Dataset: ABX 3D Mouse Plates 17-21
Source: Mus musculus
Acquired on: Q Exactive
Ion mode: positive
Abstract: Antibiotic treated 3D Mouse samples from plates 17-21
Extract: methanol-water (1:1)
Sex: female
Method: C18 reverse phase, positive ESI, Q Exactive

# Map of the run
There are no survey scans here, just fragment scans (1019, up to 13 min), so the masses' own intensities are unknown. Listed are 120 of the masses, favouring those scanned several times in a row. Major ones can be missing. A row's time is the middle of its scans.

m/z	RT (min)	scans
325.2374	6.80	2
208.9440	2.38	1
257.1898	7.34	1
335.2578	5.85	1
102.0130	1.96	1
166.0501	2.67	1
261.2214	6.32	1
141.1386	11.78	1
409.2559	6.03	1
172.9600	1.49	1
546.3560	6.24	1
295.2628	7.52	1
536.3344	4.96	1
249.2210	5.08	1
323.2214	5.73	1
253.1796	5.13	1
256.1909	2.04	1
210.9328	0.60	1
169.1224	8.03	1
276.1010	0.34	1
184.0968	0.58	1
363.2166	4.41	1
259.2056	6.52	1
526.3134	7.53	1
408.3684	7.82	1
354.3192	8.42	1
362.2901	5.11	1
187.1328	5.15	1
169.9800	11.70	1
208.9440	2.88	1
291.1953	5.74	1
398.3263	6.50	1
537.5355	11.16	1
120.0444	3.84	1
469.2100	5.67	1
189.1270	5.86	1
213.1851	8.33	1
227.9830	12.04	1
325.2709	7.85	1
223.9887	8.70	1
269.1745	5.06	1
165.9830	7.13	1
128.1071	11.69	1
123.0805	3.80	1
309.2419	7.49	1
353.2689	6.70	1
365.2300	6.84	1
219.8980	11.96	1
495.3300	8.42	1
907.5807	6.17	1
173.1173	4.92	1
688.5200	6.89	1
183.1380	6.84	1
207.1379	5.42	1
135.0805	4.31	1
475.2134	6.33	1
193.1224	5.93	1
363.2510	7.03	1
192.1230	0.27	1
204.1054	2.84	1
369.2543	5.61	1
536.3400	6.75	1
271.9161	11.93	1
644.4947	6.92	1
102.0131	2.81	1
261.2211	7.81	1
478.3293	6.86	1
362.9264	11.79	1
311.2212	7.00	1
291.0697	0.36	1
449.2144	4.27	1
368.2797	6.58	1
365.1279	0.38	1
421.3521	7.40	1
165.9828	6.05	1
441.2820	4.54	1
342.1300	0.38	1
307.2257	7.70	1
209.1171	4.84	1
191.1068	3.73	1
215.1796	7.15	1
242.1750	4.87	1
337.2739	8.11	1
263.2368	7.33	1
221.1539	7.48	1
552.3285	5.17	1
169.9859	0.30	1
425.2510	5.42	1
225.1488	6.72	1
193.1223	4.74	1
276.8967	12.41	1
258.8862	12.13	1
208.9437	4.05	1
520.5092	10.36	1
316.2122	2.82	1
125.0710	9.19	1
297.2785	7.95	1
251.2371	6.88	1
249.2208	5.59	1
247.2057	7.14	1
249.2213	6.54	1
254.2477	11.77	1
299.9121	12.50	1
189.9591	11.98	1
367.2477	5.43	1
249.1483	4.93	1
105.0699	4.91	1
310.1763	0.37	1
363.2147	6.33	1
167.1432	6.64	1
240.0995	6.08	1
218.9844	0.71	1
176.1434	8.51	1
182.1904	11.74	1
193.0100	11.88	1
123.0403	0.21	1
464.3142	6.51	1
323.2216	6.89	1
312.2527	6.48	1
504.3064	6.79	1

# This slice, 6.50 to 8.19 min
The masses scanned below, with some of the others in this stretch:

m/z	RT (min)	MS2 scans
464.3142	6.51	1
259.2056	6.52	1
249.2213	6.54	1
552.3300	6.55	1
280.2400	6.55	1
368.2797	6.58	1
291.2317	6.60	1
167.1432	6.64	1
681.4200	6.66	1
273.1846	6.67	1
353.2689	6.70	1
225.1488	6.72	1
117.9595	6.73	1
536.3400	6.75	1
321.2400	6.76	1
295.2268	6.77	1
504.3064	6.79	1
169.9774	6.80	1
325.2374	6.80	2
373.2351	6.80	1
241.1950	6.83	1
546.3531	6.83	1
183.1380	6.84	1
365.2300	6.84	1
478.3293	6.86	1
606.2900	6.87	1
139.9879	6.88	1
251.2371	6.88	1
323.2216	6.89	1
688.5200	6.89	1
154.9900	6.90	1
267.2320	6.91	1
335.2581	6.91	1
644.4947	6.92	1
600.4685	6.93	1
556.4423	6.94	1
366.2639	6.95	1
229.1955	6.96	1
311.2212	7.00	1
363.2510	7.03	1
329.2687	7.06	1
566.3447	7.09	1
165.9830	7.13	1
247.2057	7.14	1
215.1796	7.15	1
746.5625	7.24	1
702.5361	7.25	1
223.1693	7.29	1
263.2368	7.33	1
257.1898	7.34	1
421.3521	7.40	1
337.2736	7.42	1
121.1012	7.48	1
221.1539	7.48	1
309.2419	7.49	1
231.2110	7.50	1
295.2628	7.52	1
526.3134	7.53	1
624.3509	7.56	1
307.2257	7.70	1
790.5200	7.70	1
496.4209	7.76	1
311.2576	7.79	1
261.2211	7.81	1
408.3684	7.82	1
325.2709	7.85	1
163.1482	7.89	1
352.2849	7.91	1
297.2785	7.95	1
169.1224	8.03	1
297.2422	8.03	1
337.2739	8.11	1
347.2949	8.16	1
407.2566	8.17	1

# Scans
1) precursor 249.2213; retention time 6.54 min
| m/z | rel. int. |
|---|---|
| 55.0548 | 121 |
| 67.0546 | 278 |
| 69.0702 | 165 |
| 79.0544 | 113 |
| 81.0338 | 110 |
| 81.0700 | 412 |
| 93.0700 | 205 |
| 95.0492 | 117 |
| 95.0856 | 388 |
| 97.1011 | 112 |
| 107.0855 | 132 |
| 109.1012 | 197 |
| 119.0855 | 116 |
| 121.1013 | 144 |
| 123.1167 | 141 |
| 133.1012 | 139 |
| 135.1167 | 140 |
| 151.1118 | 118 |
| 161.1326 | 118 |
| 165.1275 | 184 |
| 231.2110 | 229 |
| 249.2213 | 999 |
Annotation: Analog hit: FA 18:3;O | [M+H-H2O]+ | delta -27.9949 | -CO. Ion formula C17H29O+. Treat the relationship as a lead only.
Peaks:
  249.2213 = precursor
  231.2110 = C17H27+
  165.1275 = C11H17O+
  161.1326 = C12H17+
  151.1118 = C10H15O+
  135.1167 = C10H15+
  133.1012 = C10H13+
  123.1167 = C9H15+
  121.1013 = C9H13+
  119.0855 = C9H11+
  109.1012 = C8H13+
  107.0855 = C8H11+
  97.1011 = C7H13+
  95.0856 = C7H11+
  95.0492 = C6H7O+
  93.0700 = C7H9+
  81.0700 = C6H9+
  81.0338 = C5H5O+
  79.0544 = C6H7+
  69.0702 = C5H9+
  67.0546 = C5H7+
  55.0548 = C4H7+

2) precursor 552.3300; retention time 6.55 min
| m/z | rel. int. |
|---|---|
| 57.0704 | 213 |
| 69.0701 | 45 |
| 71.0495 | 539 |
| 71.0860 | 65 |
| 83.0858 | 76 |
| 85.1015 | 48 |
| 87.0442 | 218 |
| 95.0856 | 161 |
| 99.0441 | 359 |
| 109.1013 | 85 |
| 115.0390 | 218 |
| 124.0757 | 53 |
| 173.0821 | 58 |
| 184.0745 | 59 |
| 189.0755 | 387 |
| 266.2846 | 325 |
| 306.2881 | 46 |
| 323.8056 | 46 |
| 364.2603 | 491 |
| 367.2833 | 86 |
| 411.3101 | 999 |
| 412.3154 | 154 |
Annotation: The ion is C26H51NO9P+.
Peaks:
  411.3101 = C24H43O5+
  367.2833 = C22H39O4+
  364.2603 = C18H39NO4P+
  266.2846 = C18H36N+
  189.0755 = C8H13O5+
  124.0757 = C7H10NO+
  115.0390 = C5H7O3+
  109.1013 = C8H13+
  99.0441 = C5H7O2+
  95.0856 = C7H11+
  87.0442 = C4H7O2+
  85.1015 = C6H13+
  83.0858 = C6H11+
  71.0860 = C5H11+
  71.0495 = C4H7O+
  69.0701 = C5H9+
  57.0704 = C4H9+

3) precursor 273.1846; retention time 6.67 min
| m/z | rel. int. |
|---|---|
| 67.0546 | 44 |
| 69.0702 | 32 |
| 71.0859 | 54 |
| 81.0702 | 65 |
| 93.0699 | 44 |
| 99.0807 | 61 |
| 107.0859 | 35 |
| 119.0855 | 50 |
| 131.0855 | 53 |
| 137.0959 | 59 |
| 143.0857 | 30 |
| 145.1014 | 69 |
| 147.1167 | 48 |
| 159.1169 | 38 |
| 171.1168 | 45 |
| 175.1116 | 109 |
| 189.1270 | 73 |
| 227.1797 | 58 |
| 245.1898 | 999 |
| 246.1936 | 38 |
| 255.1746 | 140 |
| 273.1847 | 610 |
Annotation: The ion is C18H25O2+.
Peaks:
  273.1847 = precursor
  255.1746 = C18H23O+
  245.1898 = C17H25O+
  227.1797 = C17H23+
  189.1270 = C13H17O+
  175.1116 = C12H15O+
  171.1168 = C13H15+
  147.1167 = C11H15+
  145.1014 = C11H13+
  137.0959 = C9H13O+
  131.0855 = C10H11+
  119.0855 = C9H11+
  99.0807 = C6H11O+
  93.0699 = C7H9+
  81.0702 = C6H9+
  71.0859 = C5H11+
  67.0546 = C5H7+

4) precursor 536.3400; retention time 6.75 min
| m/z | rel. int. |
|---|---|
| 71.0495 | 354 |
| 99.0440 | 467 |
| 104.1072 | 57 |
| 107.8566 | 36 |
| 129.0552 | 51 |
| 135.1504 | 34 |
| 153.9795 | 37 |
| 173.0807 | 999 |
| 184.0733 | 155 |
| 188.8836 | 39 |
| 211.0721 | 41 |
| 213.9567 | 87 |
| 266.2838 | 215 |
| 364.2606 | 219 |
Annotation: Low-mass fragments fit 104.1072 C5H14NO+, 99.0440 C5H7O2+, 71.0495 C4H7O+. Tentative formulas, best first: C24H51NNaO10+ 0.28. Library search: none.

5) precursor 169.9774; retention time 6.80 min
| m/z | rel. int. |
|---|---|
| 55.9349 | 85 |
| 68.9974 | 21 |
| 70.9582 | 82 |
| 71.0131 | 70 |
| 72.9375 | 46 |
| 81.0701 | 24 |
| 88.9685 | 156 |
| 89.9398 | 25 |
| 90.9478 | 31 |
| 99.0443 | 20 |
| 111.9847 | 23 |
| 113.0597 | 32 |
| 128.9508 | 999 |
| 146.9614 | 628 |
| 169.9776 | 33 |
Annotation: Likely inorganic or metal-containing ion.

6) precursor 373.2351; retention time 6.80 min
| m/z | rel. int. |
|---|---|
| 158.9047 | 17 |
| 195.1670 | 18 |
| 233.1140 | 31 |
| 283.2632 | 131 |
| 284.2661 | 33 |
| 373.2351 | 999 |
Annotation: C21H34NaO4+; most likely C21H34O4 as [M+Na]+. No structure assigned.

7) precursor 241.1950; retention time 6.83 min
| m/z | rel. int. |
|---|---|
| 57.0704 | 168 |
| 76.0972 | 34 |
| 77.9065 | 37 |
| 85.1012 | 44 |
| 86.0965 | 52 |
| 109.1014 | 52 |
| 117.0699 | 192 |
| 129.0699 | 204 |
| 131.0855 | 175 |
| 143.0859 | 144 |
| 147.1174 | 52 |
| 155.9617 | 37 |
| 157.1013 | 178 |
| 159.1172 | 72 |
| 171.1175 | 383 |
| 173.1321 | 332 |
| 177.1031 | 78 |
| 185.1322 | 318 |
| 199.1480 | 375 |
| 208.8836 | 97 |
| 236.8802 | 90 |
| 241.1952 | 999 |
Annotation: Mass differences fit C3H6 to 199.1480, C4H8 to 185.1322, C5H8 to 173.1321. Low-mass fragments fit 173.1321 C13H17+, 159.1172 C12H15+, 157.1013 C12H13+, 147.1174 C11H15+, 143.0859 C11H11+, 131.0855 C10H11+, 129.0699 C10H9+, 117.0699 C9H9+, 109.1014 C8H13+, 85.1012 C6H13+, 57.0704 C4H9+. Formula: undetermined. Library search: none.

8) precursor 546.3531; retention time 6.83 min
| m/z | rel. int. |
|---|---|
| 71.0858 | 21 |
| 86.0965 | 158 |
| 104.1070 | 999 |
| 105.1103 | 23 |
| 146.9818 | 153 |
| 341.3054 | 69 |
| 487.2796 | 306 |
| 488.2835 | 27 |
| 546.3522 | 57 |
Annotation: C26H54NNaO7P+; most likely C26H54NO7P as [M+Na]+. No structure assigned.
Peaks:
  546.3522 = precursor
  487.2796 = C23H45NaO7P+
  341.3054 = C21H41O3+
  146.9818 = C2H5NaO4P+
  104.1070 = C5H14NO+
  86.0965 = C5H12N+

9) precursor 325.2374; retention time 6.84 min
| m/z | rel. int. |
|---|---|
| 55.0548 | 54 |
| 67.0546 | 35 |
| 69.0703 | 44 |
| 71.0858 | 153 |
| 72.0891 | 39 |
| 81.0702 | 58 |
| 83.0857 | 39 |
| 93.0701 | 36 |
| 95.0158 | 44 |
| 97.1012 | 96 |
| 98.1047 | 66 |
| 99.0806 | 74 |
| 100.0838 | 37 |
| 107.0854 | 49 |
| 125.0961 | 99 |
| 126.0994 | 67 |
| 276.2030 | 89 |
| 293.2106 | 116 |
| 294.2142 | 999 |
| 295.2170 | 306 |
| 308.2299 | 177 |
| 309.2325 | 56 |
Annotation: The ion is C19H33O4+. A better scan would help confirm this. Some main peaks are unassigned, so the spectrum may be mixed.

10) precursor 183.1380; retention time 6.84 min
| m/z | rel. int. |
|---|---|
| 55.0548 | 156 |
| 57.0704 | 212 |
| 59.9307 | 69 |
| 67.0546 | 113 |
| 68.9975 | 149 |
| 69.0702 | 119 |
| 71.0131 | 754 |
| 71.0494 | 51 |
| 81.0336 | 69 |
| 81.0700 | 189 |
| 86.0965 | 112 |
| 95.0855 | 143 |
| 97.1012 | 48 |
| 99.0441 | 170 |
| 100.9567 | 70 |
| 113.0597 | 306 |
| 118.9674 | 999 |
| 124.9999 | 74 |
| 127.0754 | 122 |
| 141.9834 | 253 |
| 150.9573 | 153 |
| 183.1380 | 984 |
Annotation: Mass differences fit C4H8 to 127.0754. Low-mass fragments fit 127.0754 C7H11O2+, 113.0597 C6H9O2+, 99.0441 C5H7O2+, 95.0855 C7H11+, 81.0700 C6H9+, 81.0336 C5H5O+, 71.0494 C4H7O+, 71.0131 C3H3O2+, 69.0702 C5H9+, 67.0546 C5H7+, 57.0704 C4H9+, 55.0548 C4H7+. Formula: undetermined. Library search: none.

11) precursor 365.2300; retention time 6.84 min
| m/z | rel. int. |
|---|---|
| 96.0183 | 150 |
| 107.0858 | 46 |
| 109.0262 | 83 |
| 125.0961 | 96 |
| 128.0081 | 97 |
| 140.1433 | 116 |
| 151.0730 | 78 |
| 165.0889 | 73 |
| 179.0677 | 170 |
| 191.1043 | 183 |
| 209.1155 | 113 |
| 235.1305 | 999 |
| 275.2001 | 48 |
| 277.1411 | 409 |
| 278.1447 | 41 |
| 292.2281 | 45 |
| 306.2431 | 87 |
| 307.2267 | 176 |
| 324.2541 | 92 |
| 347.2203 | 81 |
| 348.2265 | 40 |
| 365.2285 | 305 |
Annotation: A weak lead: FA 18:2;O3 methyl ester, C19H34O5, [M+Na]+.
Peaks:
  365.2285 = precursor
  347.2203 = C19H32NaO4+
  307.2267 = C19H31O3+
  277.1411 = C14H22NaO4+
  275.2001 = C18H27O2+
  235.1305 = C12H20NaO3+
  209.1155 = C10H18NaO3+
  191.1043 = C10H16NaO2+
  179.0677 = C8H12NaO3+
  165.0889 = C8H14NaO2+
  151.0730 = C7H12NaO2+
  125.0961 = C8H13O+
  109.0262 = C4H6NaO2+
  107.0858 = C8H11+

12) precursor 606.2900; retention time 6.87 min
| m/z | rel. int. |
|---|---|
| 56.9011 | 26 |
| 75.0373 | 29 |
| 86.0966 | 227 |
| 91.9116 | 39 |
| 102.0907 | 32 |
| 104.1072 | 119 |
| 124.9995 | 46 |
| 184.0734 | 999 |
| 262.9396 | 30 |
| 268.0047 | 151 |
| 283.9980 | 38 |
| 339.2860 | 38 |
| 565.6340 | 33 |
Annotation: Low-mass fragments fit 104.1072 C5H14NO+, 86.0966 C5H12N+. Formula: undetermined. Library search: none.

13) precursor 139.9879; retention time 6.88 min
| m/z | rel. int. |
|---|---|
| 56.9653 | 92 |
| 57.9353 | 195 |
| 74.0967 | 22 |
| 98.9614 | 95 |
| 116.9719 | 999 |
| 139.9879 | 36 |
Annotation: Likely inorganic or metal-containing ion.

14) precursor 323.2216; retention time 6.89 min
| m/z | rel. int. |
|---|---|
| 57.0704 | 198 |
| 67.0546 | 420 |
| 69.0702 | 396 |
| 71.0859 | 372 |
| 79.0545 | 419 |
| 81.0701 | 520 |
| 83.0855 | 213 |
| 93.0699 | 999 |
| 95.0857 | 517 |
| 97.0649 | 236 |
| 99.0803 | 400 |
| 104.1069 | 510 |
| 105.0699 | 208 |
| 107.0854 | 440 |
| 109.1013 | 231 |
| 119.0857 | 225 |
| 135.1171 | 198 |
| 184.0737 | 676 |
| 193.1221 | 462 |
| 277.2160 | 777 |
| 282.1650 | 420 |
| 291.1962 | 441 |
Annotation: Mass differences fit CH4O to 291.1962, CH2O2 to 277.2160. Low-mass fragments fit 135.1171 C10H15+, 119.0857 C9H11+, 109.1013 C8H13+, 107.0854 C8H11+, 105.0699 C8H9+, 104.1069 C5H14NO+, 99.0803 C6H11O+, 97.0649 C6H9O+, 95.0857 C7H11+, 93.0699 C7H9+, 83.0855 C6H11+, 81.0701 C6H9+, 79.0545 C6H7+, 71.0859 C5H11+, 69.0702 C5H9+, 67.0546 C5H7+. Commonly read as 104.1069 (choline), though other structures fit. Formula: undetermined. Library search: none.

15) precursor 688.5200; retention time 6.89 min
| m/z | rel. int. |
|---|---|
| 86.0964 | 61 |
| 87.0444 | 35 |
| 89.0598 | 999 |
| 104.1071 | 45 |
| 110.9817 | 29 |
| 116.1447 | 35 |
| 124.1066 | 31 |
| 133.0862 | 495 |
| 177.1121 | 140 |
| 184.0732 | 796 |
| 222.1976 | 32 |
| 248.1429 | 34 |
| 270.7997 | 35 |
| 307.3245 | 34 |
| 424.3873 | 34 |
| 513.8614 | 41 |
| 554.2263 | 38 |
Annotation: Low-mass fragments fit 133.0862 C6H13O3+, 89.0598 C4H9O2+, 86.0964 C5H12N+. Commonly read as 133.0862 (polyethylene glycol unit), 89.0598 (polyethylene glycol unit), though other structures fit. Formula: undetermined. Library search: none.

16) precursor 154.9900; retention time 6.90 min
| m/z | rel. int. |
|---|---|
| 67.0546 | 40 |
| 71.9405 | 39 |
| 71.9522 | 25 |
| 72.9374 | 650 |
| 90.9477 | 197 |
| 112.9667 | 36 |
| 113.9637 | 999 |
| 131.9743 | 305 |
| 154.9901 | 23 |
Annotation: Likely inorganic or metal-containing ion.

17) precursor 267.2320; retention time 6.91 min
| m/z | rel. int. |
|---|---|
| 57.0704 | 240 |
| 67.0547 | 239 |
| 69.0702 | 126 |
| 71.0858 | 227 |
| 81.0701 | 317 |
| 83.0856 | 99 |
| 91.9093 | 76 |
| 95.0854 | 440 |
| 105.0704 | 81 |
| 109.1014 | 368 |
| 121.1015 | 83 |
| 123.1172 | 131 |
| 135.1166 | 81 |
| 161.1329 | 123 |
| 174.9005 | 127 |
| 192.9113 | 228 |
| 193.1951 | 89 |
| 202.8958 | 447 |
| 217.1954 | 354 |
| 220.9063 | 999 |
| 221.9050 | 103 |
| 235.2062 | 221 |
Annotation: Best ion formula, uncertain: C17H31O2+.
Peaks:
  235.2062 = C16H27O+
  217.1954 = C16H25+
  193.1951 = C14H25+
  135.1166 = C10H15+
  123.1172 = C9H15+
  121.1015 = C9H13+
  109.1014 = C8H13+
  105.0704 = C8H9+
  95.0854 = C7H11+
  83.0856 = C6H11+
  81.0701 = C6H9+
  71.0858 = C5H11+
  69.0702 = C5H9+
  67.0547 = C5H7+
  57.0704 = C4H9+

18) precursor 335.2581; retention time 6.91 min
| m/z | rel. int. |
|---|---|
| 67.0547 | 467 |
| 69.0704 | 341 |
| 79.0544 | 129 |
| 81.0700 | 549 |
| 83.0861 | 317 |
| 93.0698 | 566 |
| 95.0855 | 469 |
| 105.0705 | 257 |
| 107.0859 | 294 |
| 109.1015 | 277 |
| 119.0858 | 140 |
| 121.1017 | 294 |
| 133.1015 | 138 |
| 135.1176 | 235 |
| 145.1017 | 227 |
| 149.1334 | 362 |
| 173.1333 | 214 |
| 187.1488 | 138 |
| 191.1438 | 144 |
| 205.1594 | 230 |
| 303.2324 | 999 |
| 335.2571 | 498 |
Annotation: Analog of FA 18:4; mass difference +58.0419, +C3H6O. Likely C21H34O3, observed as [M+H]+. Treat the relationship as a lead only.
Peaks:
  335.2571 = precursor
  205.1594 = C14H21O+
  191.1438 = C13H19O+
  149.1334 = C11H17+
  145.1017 = C11H13+
  135.1176 = C10H15+
  133.1015 = C10H13+
  121.1017 = C9H13+
  119.0858 = C9H11+
  109.1015 = C8H13+
  107.0859 = C8H11+
  105.0705 = C8H9+
  95.0855 = C7H11+
  93.0698 = C7H9+
  83.0861 = C6H11+
  81.0700 = C6H9+
  79.0544 = C6H7+
  69.0704 = C5H9+
  67.0547 = C5H7+

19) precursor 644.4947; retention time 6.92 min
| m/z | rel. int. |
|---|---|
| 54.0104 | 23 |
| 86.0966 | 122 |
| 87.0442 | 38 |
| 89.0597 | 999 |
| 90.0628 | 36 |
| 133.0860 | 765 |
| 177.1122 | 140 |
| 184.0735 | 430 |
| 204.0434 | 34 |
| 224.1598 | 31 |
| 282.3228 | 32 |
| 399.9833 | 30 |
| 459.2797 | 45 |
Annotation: Low-mass fragments fit 133.0860 C6H13O3+, 89.0597 C4H9O2+, 86.0966 C5H12N+. Commonly read as 133.0860 (polyethylene glycol unit), 89.0597 (polyethylene glycol unit), though other structures fit. Formula: undetermined. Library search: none.

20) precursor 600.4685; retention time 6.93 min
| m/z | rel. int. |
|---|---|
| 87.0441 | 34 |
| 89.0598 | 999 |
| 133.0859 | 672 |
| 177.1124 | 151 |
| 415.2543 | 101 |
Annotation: Likely Polidocanol, CCCCCCCCCCCCOCCOCCOCCOCCOCCOCCOCCOCCOCCO or a close isomer (C30H62O10, [M+NH4]+). Class: Organooxygen compounds.
Peaks:
  415.2543 = C18H39O10+
  177.1124 = C8H17O4+
  133.0859 = C6H13O3+
  89.0598 = C4H9O2+

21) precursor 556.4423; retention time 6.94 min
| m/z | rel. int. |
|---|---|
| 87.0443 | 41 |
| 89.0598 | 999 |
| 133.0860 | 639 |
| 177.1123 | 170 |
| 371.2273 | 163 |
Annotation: Likely Octaethylene glycol monododecyl ether, CCCCCCCCCCCCOCCOCCOCCOCCOCCOCCOCCOCCO or a close isomer (C28H58O9, [M+NH4]+). Class: Organooxygen compounds.
Peaks:
  371.2273 = C16H35O9+
  177.1123 = C8H17O4+
  133.0860 = C6H13O3+
  89.0598 = C4H9O2+
  87.0443 = C4H7O2+

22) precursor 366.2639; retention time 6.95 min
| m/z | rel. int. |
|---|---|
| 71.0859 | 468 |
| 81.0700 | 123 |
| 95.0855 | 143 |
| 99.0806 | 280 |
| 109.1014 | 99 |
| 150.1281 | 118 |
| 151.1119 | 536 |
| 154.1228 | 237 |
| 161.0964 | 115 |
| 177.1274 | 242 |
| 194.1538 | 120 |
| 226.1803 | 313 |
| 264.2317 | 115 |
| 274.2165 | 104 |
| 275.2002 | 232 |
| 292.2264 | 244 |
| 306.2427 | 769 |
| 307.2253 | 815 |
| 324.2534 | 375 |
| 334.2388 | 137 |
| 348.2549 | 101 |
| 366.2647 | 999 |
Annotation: The ion is C21H36NO4+.
Peaks:
  366.2647 = precursor
  334.2388 = C20H32NO3+
  324.2534 = C19H34NO3+
  306.2427 = C19H32NO2+
  292.2264 = C18H30NO2+
  275.2002 = C18H27O2+
  274.2165 = C18H28NO+
  264.2317 = C17H30NO+
  226.1803 = C13H24NO2+
  194.1538 = C12H20NO+
  177.1274 = C12H17O+
  161.0964 = C11H13O+
  154.1228 = C9H16NO+
  151.1119 = C10H15O+
  150.1281 = C10H16N+
  109.1014 = C8H13+
  99.0806 = C6H11O+
  95.0855 = C7H11+
  81.0700 = C6H9+
  71.0859 = C5H11+

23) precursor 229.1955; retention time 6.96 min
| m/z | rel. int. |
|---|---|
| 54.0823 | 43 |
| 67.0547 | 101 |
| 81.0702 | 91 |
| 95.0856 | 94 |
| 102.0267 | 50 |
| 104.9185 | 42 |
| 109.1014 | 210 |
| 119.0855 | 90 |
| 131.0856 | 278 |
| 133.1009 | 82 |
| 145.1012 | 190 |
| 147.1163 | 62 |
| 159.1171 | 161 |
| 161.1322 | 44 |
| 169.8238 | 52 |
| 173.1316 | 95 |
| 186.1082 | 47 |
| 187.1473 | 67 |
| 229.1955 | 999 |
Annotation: The ion is C17H25+.
Peaks:
  229.1955 = precursor
  187.1473 = C14H19+
  173.1316 = C13H17+
  161.1322 = C12H17+
  159.1171 = C12H15+
  147.1163 = C11H15+
  145.1012 = C11H13+
  133.1009 = C10H13+
  131.0856 = C10H11+
  119.0855 = C9H11+
  109.1014 = C8H13+
  95.0856 = C7H11+
  81.0702 = C6H9+
  67.0547 = C5H7+

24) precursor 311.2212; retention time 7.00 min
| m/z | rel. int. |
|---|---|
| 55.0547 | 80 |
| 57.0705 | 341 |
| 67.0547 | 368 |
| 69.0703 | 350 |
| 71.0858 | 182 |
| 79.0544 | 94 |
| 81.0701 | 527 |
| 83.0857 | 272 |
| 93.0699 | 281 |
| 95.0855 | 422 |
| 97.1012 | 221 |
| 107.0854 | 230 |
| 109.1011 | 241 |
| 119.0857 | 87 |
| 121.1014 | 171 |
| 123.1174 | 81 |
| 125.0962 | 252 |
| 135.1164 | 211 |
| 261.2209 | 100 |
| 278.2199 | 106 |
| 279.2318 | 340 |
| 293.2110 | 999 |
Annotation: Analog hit: 8-hydroxy-8-(3-octyloxiran-2-yl)octanoic acid | CCCCCCCCC1OC1C(O)CCCCCCC(=O)O | [M+H-H2O]+ | delta +13.9793 | +O -H2. That gives C18H31O4+. The scaffold is a hypothesis.
Peaks:
  293.2110 = C18H29O3+
  135.1164 = C10H15+
  125.0962 = C8H13O+
  123.1174 = C9H15+
  121.1014 = C9H13+
  119.0857 = C9H11+
  109.1011 = C8H13+
  107.0854 = C8H11+
  97.1012 = C7H13+
  95.0855 = C7H11+
  93.0699 = C7H9+
  83.0857 = C6H11+
  81.0701 = C6H9+
  79.0544 = C6H7+
  71.0858 = C5H11+
  69.0703 = C5H9+
  67.0547 = C5H7+
  57.0705 = C4H9+
  55.0547 = C4H7+

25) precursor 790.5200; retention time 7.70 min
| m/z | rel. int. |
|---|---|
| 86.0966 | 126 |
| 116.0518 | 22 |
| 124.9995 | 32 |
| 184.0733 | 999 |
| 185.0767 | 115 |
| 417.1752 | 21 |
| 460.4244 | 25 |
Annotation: Best ion formula, uncertain: C41H77NO11P+.
Peaks:
  184.0733 = C5H15NO4P+
  86.0966 = C5H12N+
Structure candidates for C41H77NO11P [M+H]+, most likely first:
  10% CCCCCCCCCCCCCCC(=O)OCC(COP(=O)(O)OCC[N+](C)(C)C)OC(=O)CC=CCC1C(O)CC(O)C1C=CC(O)CCCCC
  10% CCCCCCCCCCCCCCC(=O)OC(COC(=O)CC=CCC1C(O)CC(O)C1C=CC(O)CCCCC)COP(=O)(O)OCC[N+](C)(C)C
  4% CCCCCCCCCCCCCCCC(=O)OCC(COP(=O)(O)OCC[N+](C)(C)C)OC(=O)CCCCCCCC(C=CC=O)OC1CCCCO1
  76% something else

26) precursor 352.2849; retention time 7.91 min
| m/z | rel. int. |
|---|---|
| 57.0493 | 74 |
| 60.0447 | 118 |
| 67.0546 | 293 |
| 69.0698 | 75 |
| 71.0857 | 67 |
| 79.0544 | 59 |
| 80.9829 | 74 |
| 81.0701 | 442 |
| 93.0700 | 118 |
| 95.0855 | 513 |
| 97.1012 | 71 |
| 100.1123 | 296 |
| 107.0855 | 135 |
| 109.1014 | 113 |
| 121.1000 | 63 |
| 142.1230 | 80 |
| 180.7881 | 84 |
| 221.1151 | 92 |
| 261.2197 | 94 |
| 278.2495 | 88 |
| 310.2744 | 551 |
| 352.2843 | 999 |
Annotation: The ion is C21H38NO3+.
Peaks:
  352.2843 = precursor
  310.2744 = C19H36NO2+
  142.1230 = C8H16NO+
  109.1014 = C8H13+
  107.0855 = C8H11+
  100.1123 = C6H14N+
  97.1012 = C7H13+
  95.0855 = C7H11+
  93.0700 = C7H9+
  81.0701 = C6H9+
  79.0544 = C6H7+
  71.0857 = C5H11+
  69.0698 = C5H9+
  67.0546 = C5H7+
  60.0447 = C2H6NO+

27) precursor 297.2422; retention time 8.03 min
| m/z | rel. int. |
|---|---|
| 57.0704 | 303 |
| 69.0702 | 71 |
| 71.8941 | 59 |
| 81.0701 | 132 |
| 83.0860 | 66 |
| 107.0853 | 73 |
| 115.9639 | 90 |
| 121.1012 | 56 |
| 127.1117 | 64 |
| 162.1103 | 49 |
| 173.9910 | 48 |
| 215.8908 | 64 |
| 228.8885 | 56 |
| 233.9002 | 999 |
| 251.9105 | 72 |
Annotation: Best ion formula, uncertain: C18H33O3+. Some main peaks are unassigned, so the spectrum may be mixed.

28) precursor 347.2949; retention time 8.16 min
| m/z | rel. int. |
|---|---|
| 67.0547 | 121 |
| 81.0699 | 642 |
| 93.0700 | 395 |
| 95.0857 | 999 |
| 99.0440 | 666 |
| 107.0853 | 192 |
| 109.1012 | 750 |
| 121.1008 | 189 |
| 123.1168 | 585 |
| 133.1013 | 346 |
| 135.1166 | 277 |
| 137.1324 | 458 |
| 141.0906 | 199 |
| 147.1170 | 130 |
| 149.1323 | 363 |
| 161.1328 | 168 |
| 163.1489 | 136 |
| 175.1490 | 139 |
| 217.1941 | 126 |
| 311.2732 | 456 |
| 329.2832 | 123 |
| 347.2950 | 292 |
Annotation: The ion is C23H39O2+.
Peaks:
  347.2950 = precursor
  329.2832 = C23H37O+
  311.2732 = C23H35+
  175.1490 = C13H19+
  163.1489 = C12H19+
  161.1328 = C12H17+
  149.1323 = C11H17+
  147.1170 = C11H15+
  141.0906 = C8H13O2+
  137.1324 = C10H17+
  135.1166 = C10H15+
  133.1013 = C10H13+
  123.1168 = C9H15+
  121.1008 = C9H13+
  109.1012 = C8H13+
  107.0853 = C8H11+
  99.0440 = C5H7O2+
  95.0857 = C7H11+
  93.0700 = C7H9+
  81.0699 = C6H9+
  67.0547 = C5H7+

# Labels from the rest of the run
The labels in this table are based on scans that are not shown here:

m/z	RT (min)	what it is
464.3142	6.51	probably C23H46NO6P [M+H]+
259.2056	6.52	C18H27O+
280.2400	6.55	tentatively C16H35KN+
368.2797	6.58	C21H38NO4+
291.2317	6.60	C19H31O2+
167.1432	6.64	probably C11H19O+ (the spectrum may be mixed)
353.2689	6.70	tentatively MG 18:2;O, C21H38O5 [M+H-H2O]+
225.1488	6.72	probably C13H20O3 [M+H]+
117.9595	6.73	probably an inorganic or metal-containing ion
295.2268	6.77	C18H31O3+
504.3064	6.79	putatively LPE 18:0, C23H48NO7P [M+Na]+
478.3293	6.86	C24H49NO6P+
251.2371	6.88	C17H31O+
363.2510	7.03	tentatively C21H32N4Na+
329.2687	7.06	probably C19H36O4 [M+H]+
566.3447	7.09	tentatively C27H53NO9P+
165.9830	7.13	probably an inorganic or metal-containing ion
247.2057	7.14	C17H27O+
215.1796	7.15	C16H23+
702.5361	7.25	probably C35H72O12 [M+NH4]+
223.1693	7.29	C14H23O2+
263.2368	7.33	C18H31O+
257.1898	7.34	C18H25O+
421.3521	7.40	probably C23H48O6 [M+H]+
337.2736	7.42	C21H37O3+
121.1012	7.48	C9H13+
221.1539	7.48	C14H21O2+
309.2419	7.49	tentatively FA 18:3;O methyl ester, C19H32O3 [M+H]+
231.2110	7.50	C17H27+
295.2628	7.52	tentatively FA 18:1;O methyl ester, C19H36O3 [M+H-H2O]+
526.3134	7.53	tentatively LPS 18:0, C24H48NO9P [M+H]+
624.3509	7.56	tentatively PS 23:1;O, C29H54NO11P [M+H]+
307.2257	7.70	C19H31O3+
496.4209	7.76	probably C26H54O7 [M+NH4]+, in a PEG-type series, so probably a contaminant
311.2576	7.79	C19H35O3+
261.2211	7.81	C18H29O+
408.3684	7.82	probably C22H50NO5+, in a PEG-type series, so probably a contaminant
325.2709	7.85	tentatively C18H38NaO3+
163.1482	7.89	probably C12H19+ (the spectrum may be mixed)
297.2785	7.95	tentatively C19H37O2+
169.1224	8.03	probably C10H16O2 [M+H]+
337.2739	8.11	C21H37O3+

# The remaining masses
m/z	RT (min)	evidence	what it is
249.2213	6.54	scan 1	C17H29O+
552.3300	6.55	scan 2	C26H51NO9P+
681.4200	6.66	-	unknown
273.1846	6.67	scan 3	C18H25O2+
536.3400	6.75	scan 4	unknown
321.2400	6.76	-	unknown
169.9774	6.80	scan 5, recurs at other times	probably an inorganic or metal-containing ion (perhaps background, or a peak's tail)
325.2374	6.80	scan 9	probably C19H33O4+ (the spectrum may be mixed)
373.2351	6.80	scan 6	probably C21H34O4 [M+Na]+
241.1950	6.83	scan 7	unknown
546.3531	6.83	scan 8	probably C26H54NO7P [M+Na]+
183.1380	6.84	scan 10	unknown
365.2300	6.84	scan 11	tentatively FA 18:2;O3 methyl ester, C19H34O5 [M+Na]+
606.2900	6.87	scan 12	unknown
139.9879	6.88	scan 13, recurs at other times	probably an inorganic or metal-containing ion (perhaps background, or a peak's tail)
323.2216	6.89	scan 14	unknown
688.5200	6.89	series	probably an ethoxylated polymer, one of a series with steps of C2H4O
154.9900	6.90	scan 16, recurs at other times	probably an inorganic or metal-containing ion (perhaps background, or a peak's tail)
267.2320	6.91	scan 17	tentatively C17H31O2+
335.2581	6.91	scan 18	probably C21H34O3 [M+H]+
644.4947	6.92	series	probably an ethoxylated polymer, one of a series with steps of C2H4O
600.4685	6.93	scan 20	likely Polidocanol or an isomer, C30H62O10 [M+NH4]+, usually a lab contaminant
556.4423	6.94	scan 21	likely Octaethylene glycol monododecyl ether or an isomer, C28H58O9 [M+NH4]+, usually a lab contaminant
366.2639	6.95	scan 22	C21H36NO4+
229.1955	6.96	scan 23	C17H25+
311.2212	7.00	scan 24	C18H31O4+
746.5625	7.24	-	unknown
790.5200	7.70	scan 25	tentatively C41H77NO11P+
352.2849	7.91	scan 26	C21H38NO3+
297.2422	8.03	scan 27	tentatively C18H33O3+ (the spectrum may be mixed)
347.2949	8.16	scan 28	C23H39O2+
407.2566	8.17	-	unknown